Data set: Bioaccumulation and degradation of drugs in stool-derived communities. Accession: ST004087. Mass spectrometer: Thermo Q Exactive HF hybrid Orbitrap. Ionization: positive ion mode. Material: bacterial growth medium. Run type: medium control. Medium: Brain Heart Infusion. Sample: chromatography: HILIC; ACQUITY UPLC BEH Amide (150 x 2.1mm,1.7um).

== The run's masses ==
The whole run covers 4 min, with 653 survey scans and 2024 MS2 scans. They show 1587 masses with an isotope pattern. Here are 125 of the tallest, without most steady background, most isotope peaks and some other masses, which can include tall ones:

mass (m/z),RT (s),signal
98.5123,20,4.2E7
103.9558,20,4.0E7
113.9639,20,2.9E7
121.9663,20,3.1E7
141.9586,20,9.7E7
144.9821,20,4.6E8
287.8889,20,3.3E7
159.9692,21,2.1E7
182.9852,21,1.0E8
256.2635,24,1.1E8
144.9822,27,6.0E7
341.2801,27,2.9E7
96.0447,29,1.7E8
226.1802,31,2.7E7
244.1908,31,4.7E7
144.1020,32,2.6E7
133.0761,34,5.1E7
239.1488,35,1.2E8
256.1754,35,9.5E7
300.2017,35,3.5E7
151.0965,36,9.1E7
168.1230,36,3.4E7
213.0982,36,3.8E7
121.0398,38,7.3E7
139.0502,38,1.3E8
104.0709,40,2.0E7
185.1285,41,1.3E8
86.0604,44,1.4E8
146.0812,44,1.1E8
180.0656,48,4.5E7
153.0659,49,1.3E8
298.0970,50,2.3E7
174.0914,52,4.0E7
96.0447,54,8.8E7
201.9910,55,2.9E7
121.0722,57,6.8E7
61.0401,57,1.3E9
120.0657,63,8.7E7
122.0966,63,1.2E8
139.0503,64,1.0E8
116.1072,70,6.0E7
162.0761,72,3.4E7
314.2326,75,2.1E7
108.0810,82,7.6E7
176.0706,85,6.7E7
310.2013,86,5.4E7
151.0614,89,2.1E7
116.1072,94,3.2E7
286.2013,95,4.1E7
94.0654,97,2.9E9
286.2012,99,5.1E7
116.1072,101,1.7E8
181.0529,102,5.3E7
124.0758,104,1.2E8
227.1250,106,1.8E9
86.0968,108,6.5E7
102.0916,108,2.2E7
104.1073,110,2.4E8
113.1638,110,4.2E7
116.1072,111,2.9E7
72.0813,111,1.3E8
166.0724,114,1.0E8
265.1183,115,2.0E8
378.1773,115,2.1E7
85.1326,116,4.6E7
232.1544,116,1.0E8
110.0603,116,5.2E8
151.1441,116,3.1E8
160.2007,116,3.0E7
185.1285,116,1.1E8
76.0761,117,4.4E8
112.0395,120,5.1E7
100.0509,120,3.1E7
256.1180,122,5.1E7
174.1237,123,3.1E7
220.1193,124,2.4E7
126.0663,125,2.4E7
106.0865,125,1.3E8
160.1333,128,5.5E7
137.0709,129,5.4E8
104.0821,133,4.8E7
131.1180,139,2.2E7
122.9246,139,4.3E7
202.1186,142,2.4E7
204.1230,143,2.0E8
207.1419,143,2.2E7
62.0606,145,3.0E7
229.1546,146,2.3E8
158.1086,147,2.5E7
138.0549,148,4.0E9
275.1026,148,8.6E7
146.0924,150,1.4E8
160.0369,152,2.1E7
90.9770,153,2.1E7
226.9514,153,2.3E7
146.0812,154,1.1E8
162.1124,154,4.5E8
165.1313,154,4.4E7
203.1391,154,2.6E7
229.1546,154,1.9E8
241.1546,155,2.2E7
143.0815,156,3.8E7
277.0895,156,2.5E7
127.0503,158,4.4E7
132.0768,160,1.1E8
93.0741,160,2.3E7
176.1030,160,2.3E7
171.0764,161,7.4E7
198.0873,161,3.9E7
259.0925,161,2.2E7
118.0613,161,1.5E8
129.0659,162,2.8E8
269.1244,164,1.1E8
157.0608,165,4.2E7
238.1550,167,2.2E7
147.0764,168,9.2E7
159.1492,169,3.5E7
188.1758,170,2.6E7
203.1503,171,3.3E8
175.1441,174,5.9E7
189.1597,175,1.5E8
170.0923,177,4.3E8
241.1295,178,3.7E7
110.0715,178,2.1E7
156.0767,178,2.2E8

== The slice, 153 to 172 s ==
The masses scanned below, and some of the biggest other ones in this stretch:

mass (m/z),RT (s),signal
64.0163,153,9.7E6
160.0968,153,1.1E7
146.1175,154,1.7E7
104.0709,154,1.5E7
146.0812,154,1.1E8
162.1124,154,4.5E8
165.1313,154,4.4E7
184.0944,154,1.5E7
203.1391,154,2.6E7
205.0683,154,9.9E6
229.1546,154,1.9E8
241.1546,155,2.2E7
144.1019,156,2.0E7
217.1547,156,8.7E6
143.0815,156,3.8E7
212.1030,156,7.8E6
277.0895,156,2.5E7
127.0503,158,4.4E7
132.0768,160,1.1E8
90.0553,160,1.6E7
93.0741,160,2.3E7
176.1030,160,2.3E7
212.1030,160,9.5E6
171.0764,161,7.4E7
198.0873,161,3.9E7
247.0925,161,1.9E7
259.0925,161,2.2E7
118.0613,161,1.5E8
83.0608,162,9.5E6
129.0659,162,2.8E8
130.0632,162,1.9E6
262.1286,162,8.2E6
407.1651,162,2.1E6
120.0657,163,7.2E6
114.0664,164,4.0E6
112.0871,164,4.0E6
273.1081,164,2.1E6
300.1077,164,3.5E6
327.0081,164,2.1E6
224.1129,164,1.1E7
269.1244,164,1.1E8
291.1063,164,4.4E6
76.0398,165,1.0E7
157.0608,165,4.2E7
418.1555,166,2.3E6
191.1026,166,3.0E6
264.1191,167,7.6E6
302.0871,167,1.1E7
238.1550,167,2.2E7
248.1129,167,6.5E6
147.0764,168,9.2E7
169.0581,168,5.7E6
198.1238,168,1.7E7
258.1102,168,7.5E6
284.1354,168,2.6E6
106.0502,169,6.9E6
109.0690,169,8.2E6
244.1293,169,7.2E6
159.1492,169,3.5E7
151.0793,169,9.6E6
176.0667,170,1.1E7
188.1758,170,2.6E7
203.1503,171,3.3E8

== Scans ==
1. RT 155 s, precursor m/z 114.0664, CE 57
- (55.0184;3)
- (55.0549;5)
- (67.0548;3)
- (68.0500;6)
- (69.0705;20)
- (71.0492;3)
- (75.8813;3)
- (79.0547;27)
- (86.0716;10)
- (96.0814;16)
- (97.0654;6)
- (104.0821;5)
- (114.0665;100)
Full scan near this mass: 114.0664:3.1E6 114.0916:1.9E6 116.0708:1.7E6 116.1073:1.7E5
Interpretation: Ion formula C4H8N3O+; adduct and structure open. A better scan would help confirm this.

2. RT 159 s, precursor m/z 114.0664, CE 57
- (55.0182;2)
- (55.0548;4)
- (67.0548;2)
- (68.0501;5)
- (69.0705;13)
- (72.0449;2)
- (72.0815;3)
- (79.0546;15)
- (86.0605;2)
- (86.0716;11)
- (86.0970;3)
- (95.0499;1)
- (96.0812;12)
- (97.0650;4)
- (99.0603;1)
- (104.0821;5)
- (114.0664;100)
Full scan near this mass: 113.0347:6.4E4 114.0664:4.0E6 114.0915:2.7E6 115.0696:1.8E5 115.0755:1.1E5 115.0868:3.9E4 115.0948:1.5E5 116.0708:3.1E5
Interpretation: Ion formula C4H8N3O+; adduct and structure open. A better scan would help confirm this.

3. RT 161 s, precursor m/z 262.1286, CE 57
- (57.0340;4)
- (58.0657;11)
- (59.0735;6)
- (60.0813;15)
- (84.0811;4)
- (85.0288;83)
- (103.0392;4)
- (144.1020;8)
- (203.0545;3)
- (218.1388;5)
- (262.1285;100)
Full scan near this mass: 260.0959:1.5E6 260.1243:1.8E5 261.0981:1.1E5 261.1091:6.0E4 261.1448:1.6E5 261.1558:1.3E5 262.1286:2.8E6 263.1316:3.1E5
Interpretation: [M+H]+ of CAR 4:1;O2, C11H19NO6; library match, given at the level the spectrum supports. Only the carbons, unsaturation and extra oxygens of the chain are known. (acylcarnitine)

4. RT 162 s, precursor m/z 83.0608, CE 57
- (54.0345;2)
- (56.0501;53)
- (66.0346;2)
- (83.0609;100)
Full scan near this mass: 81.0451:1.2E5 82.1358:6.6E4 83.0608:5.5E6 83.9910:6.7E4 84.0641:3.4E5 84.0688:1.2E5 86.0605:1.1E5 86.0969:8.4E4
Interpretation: Ion C4H7N2+, likely [M+H]+ of C4H6N2; structure open. (p = 0.71).
Candidates for C4H6N2 [M+H]+, with the chance of each: Fomepizole, Cc1cn[nH]c1: 23% | 4-methylimidazole, Cc1cnc[nH]1: 6% | 1-Methylimidazole, Cn1ccnc1: 5% | 2-Methylimidazole, Cc1ncc[nH]1: 4% | something else: 62%

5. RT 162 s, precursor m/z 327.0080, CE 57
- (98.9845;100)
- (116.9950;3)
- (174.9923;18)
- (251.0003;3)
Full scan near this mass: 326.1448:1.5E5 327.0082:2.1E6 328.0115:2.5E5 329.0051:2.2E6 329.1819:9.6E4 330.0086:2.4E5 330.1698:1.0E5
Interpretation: Ion formula probably C9H19Cl3O4P+.

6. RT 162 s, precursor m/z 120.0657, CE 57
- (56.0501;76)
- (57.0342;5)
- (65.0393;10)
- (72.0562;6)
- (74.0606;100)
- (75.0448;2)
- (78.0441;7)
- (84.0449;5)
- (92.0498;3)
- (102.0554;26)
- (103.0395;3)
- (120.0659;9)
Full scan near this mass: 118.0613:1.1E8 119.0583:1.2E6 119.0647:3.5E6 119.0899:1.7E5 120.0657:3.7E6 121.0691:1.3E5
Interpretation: Ion C4H10NO3+, likely [M+H]+ of C4H9NO3; structure open. (p = 0.99). Likely class: Carboxylic acids and derivatives.
Candidates for C4H9NO3 [M+H]+, with the chance of each: threonine, CC(O)C(N)C(=O)O: 16% | something else: 84%

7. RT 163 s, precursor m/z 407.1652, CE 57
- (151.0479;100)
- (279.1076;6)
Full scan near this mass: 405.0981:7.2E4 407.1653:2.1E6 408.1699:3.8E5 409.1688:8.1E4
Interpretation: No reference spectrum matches. No confident formula.

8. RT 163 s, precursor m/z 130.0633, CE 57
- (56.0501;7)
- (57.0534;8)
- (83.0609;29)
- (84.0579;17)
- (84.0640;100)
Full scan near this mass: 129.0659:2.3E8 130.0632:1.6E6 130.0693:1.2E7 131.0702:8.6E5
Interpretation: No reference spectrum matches. No confident formula. Small ions: 83.0609 C4H7N2+, 56.0501 C3H6N+. The spectrum may be mixed.

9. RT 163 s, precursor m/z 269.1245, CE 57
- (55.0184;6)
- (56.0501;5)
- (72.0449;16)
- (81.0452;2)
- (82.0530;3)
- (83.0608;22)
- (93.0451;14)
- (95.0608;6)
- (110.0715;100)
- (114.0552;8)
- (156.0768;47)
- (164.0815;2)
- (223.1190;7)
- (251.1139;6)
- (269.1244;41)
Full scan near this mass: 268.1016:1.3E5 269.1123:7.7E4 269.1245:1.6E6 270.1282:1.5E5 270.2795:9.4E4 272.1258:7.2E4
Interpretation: [M+H]+ of N-Acetyl-L-carnosine (C11H16N4O4); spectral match. CC(=O)NCCC(=O)NC(Cc1cnc[nH]1)C(=O)O. Belongs to Organic acids and derivatives > Peptidomimetics.

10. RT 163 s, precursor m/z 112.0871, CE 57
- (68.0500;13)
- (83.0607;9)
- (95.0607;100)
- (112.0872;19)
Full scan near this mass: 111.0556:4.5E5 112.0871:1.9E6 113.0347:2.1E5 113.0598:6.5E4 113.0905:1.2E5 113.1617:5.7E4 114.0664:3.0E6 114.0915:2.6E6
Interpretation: Level 2: Histamine | C5H9N3 | [M+H]+ | c1(CCN)c[nH]cn1. (Organic nitrogen compounds / Organonitrogen compounds)

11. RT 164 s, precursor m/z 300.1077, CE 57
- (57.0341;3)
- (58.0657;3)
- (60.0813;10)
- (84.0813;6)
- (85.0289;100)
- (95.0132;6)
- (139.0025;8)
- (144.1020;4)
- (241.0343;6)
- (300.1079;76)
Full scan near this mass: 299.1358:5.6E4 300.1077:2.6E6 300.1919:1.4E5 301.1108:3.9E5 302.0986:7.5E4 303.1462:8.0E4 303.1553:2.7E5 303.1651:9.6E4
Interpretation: Ion formula C13H18NO7+; adduct and structure open. (p = 1.00) Likely class: Furans.

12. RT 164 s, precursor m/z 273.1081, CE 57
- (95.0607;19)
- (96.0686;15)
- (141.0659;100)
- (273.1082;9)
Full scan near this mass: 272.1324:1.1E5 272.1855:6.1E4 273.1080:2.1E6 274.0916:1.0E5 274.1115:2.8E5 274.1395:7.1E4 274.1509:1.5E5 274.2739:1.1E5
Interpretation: Ion formula probably C11H17N2O6+. (p = 0.67)

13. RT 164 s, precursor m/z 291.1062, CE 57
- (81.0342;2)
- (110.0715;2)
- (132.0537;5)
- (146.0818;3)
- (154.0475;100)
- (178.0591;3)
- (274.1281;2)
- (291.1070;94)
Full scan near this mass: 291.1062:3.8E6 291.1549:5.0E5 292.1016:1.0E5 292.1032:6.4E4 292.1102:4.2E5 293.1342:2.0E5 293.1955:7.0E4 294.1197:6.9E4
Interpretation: Elutes with scan 9, and together they fit one molecule, C11H16N4O4, as [M+H]+ there and [M+Na]+ here. The ion is then C11H16N4NaO4+.
Candidates for C11H16N4O4 [M+Na]+, with the chance of each: N-Acetyl-L-carnosine, CC(=O)NCCC(=O)NC(Cc1cnc[nH]1)C(=O)O: 21% | Hydroxyprolyl-Histidine, O=C(O)C(Cc1cnc[nH]1)NC(=O)C1CC(O)CN1: 5% | something else: 74%

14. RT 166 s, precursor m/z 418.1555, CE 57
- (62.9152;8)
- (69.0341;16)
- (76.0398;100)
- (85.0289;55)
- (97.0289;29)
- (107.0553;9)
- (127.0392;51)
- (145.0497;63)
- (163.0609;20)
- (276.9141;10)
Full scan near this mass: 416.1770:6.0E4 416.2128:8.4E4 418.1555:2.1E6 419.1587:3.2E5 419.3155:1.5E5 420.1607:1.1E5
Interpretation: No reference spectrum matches. No confident formula. Small ions: 145.0497 C6H9O4+, 127.0392 C6H7O3+, 97.0289 C5H5O2+, 85.0289 C4H5O2+, 76.0398 C2H6NO2+.

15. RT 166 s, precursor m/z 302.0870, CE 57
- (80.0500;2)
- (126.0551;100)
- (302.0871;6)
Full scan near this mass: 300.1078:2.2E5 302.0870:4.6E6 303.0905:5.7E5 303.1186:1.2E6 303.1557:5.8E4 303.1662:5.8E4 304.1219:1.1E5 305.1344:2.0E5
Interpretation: Ion formula C12H16NO8+; adduct and structure open. (p = 0.99) Likely class: Organooxygen compounds.

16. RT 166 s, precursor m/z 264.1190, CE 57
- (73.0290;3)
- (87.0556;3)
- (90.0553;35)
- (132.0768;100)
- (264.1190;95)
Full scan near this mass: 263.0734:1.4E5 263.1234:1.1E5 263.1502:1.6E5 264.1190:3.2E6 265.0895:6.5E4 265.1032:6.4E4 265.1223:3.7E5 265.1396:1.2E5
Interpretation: Tentatively Creatine riboside, CN(CC(=O)O)C(N)=NC1OC(CO)C(O)C1O (C9H17N3O6, [M+H]+). (p = 0.50). Likely class: Carboxylic acids and derivatives.
Candidates for C9H17N3O6 [M+H]+, with the chance of each: Creatine riboside, CN(CC(=O)O)C(N)=NC1OC(CO)C(O)C1O: 50% | CN(CC(=O)OC1OCC(O)C(O)C1O)C(=N)N (in silico): 3% | something else: 47%

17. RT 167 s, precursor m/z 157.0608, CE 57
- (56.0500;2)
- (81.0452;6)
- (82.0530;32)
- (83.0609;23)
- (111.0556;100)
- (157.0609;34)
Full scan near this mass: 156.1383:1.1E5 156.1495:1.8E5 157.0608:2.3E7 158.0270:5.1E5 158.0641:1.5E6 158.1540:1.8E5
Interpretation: Ion formula C6H9N2O3+; adduct and structure open. (p = 1.00) Likely class: Azoles.

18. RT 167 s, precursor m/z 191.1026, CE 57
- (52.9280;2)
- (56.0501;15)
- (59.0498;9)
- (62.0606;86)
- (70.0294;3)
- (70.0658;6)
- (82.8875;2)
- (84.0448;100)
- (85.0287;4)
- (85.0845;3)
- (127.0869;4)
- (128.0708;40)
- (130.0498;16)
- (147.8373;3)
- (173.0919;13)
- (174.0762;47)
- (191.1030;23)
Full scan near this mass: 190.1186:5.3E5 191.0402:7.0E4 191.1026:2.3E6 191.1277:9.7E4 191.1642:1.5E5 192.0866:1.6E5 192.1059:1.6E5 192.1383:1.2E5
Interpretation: Tentatively n5-(2-hydroxyethyl)-l-glutamine, NC(CCC(=O)NCCO)C(=O)O (C7H14N2O4, [M+H]+). (p = 0.63). Likely class: Carboxylic acids and derivatives.
Candidates for C7H14N2O4 [M+H]+, with the chance of each: n5-(2-hydroxyethyl)-l-glutamine, NC(CCC(=O)NCCO)C(=O)O: 63% | 2-amino-5-(2-aminoethoxy)-5-oxopentanoic acid, NCCOC(=O)CCC(N)C(=O)O: 12% | something else: 25%

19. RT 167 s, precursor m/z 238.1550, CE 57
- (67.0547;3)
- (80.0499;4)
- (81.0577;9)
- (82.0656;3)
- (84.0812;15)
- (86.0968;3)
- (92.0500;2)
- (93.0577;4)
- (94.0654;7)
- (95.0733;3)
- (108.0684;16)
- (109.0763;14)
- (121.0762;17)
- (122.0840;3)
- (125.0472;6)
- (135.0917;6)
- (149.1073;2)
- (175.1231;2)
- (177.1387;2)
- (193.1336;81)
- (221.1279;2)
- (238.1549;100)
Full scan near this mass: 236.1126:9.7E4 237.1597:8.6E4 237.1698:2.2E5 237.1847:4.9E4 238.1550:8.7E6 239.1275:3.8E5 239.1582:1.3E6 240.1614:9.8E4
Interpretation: Ion formula C12H20N3O2+; adduct and structure open. (p = 0.93) Likely class: Carboxylic acids and derivatives.

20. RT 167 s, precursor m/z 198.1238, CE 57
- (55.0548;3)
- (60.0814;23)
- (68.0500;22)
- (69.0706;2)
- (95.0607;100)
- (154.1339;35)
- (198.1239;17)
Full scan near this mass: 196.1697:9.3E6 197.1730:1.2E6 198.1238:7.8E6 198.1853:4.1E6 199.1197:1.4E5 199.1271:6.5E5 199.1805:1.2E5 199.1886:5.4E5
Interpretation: Ion formula C9H16N3O2+; adduct and structure open. (p = 1.00) Likely class: Carboxylic acids and derivatives.

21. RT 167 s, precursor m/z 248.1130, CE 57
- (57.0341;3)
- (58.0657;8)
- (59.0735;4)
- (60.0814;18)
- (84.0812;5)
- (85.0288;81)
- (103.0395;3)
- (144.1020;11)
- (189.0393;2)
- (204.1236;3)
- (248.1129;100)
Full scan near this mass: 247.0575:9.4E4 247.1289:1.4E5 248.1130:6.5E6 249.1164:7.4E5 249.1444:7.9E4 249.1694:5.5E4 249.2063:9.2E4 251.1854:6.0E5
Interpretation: Putatively Malonylcarnitine (C10H17NO6, [M+H]+): C(C(=O)O)C(=O)OC(CC(=O)[O-])C[N+](C)(C)C. (Lipids and lipid-like molecules > Fatty Acyls)

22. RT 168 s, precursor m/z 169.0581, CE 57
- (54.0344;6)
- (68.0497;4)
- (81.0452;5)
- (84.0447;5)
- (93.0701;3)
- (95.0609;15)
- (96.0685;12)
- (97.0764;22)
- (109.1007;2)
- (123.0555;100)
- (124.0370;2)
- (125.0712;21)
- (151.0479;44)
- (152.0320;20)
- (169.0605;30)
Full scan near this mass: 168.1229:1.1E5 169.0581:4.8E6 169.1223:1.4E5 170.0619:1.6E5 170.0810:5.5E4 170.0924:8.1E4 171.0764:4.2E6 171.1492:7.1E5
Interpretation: Ion C5H10N2NaO3+, likely [M+Na]+ of C5H10N2O3; structure open.

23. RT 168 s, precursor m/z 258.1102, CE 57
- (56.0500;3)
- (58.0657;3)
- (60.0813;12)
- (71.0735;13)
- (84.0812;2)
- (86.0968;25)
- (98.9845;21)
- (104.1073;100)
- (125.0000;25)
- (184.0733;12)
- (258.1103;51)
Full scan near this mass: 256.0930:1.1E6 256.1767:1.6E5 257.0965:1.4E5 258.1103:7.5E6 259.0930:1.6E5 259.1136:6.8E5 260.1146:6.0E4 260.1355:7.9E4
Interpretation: [M+H]+ of Glycero-3-phosphocholine (C8H20NO6P); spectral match. OC(CO)COP(=O)([O-])OCC[N+](C)(C)C. Belongs to Glycerophospholipids.

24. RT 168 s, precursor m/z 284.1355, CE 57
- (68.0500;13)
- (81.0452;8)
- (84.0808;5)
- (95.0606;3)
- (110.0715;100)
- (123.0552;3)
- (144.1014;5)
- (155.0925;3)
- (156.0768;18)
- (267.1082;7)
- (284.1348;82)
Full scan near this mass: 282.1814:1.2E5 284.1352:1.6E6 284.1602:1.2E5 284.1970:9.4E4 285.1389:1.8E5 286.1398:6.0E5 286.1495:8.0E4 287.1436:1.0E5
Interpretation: Ion C11H18N5O4+, likely [M+H]+ of C11H17N5O4; structure open. (p = 0.96)

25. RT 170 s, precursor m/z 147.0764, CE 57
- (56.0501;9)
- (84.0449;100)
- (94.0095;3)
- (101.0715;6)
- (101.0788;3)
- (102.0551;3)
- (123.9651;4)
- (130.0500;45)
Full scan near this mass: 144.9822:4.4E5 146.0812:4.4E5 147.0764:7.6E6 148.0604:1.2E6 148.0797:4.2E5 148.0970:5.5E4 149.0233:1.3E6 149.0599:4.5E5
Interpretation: Appears at about the same time as scan 22, and together they fit one molecule, C5H10N2O3, as [M+Na]+ there and [M+H]+ here. C5H10N2O3, seen as [M+H]+. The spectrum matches Glutamine, O=C(O)C(N)CCC(=N)O (MSI level 2). (Organic acids and derivatives > Carboxylic acids and derivatives)

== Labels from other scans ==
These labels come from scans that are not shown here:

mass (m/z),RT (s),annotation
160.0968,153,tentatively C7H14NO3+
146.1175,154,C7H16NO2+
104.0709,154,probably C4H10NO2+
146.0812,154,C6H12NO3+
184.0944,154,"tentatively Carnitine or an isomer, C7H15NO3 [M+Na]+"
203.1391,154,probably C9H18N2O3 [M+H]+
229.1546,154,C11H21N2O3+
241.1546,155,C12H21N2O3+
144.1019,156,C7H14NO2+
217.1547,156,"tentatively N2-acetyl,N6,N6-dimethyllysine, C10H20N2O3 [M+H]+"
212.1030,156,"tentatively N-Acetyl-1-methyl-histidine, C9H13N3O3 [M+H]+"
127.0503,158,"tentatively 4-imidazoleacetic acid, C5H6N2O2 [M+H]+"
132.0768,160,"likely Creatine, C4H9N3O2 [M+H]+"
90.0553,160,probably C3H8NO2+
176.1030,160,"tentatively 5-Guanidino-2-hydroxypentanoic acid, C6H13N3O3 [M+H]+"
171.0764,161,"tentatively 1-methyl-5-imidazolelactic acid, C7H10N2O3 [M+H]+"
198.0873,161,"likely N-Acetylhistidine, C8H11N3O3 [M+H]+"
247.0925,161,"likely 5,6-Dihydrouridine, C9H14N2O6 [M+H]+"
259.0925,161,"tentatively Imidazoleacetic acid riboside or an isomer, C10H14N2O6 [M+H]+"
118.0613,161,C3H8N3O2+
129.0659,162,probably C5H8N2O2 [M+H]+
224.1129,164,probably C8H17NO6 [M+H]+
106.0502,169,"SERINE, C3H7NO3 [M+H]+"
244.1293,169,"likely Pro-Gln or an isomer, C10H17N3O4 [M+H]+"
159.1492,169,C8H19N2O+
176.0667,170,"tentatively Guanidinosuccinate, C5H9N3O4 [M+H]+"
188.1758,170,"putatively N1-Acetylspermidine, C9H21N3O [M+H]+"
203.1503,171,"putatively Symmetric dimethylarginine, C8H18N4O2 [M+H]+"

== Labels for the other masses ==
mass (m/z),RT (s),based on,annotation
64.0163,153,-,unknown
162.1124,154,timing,probably [M+H]+ of the molecule that gives 184.0944 (tentatively Carnitine or an isomer)
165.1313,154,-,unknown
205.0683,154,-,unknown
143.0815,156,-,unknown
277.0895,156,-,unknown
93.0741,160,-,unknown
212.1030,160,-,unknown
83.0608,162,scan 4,probably C4H6N2 [M+H]+
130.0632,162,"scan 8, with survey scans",probably an isotope peak of 129.0659
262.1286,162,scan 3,"putatively CAR 4:1;O2, C11H19NO6 [M+H]+"
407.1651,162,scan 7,unknown
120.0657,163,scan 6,probably C4H9NO3 [M+H]+
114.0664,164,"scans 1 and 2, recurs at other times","probably C4H8N3O+ (perhaps background, or a peak's tail)"
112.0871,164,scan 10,"putatively Histamine, C5H9N3 [M+H]+"
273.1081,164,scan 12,tentatively C11H17N2O6+
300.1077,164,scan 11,C13H18NO7+
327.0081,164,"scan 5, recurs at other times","tentatively C9H19Cl3O4P+ (perhaps background, or a peak's tail)"
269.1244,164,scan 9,"putatively N-Acetyl-L-carnosine, C11H16N4O4 [M+H]+"
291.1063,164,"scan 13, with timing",probably [M+Na]+ of the molecule that gives 269.1244 (putatively N-Acetyl-L-carnosine)
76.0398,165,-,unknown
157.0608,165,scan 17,C6H9N2O3+
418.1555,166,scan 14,unknown
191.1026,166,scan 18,"tentatively n5-(2-hydroxyethyl)-l-glutamine, C7H14N2O4 [M+H]+"
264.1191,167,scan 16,"tentatively Creatine riboside, C9H17N3O6 [M+H]+"
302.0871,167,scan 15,C12H16NO8+
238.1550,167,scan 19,C12H20N3O2+
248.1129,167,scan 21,"putatively Malonylcarnitine, C10H17NO6 [M+H]+"
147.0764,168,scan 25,"putatively Glutamine, C5H10N2O3 [M+H]+"
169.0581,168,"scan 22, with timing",probably [M+Na]+ of the molecule that gives 147.0764 (putatively Glutamine)
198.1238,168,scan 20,C9H16N3O2+
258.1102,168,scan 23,"putatively Glycero-3-phosphocholine, C8H20NO6P [M+H]+"
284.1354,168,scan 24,probably C11H17N5O4 [M+H]+
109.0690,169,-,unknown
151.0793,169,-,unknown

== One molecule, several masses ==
- At 154 s, 2 masses probably come from one molecule, tentatively Carnitine or an isomer (C7H15NO3): 184.0944 [M+Na]+ and 162.1124 [M+H]+.
- At 164 s, 2 masses probably come from one molecule, putatively N-Acetyl-L-carnosine (C11H16N4O4): 269.1244 [M+H]+ and 291.1063 [M+Na]+.
- At 168 s, 2 masses probably come from one molecule, putatively Glutamine (C5H10N2O3): 147.0764 [M+H]+ and 169.0581 [M+Na]+.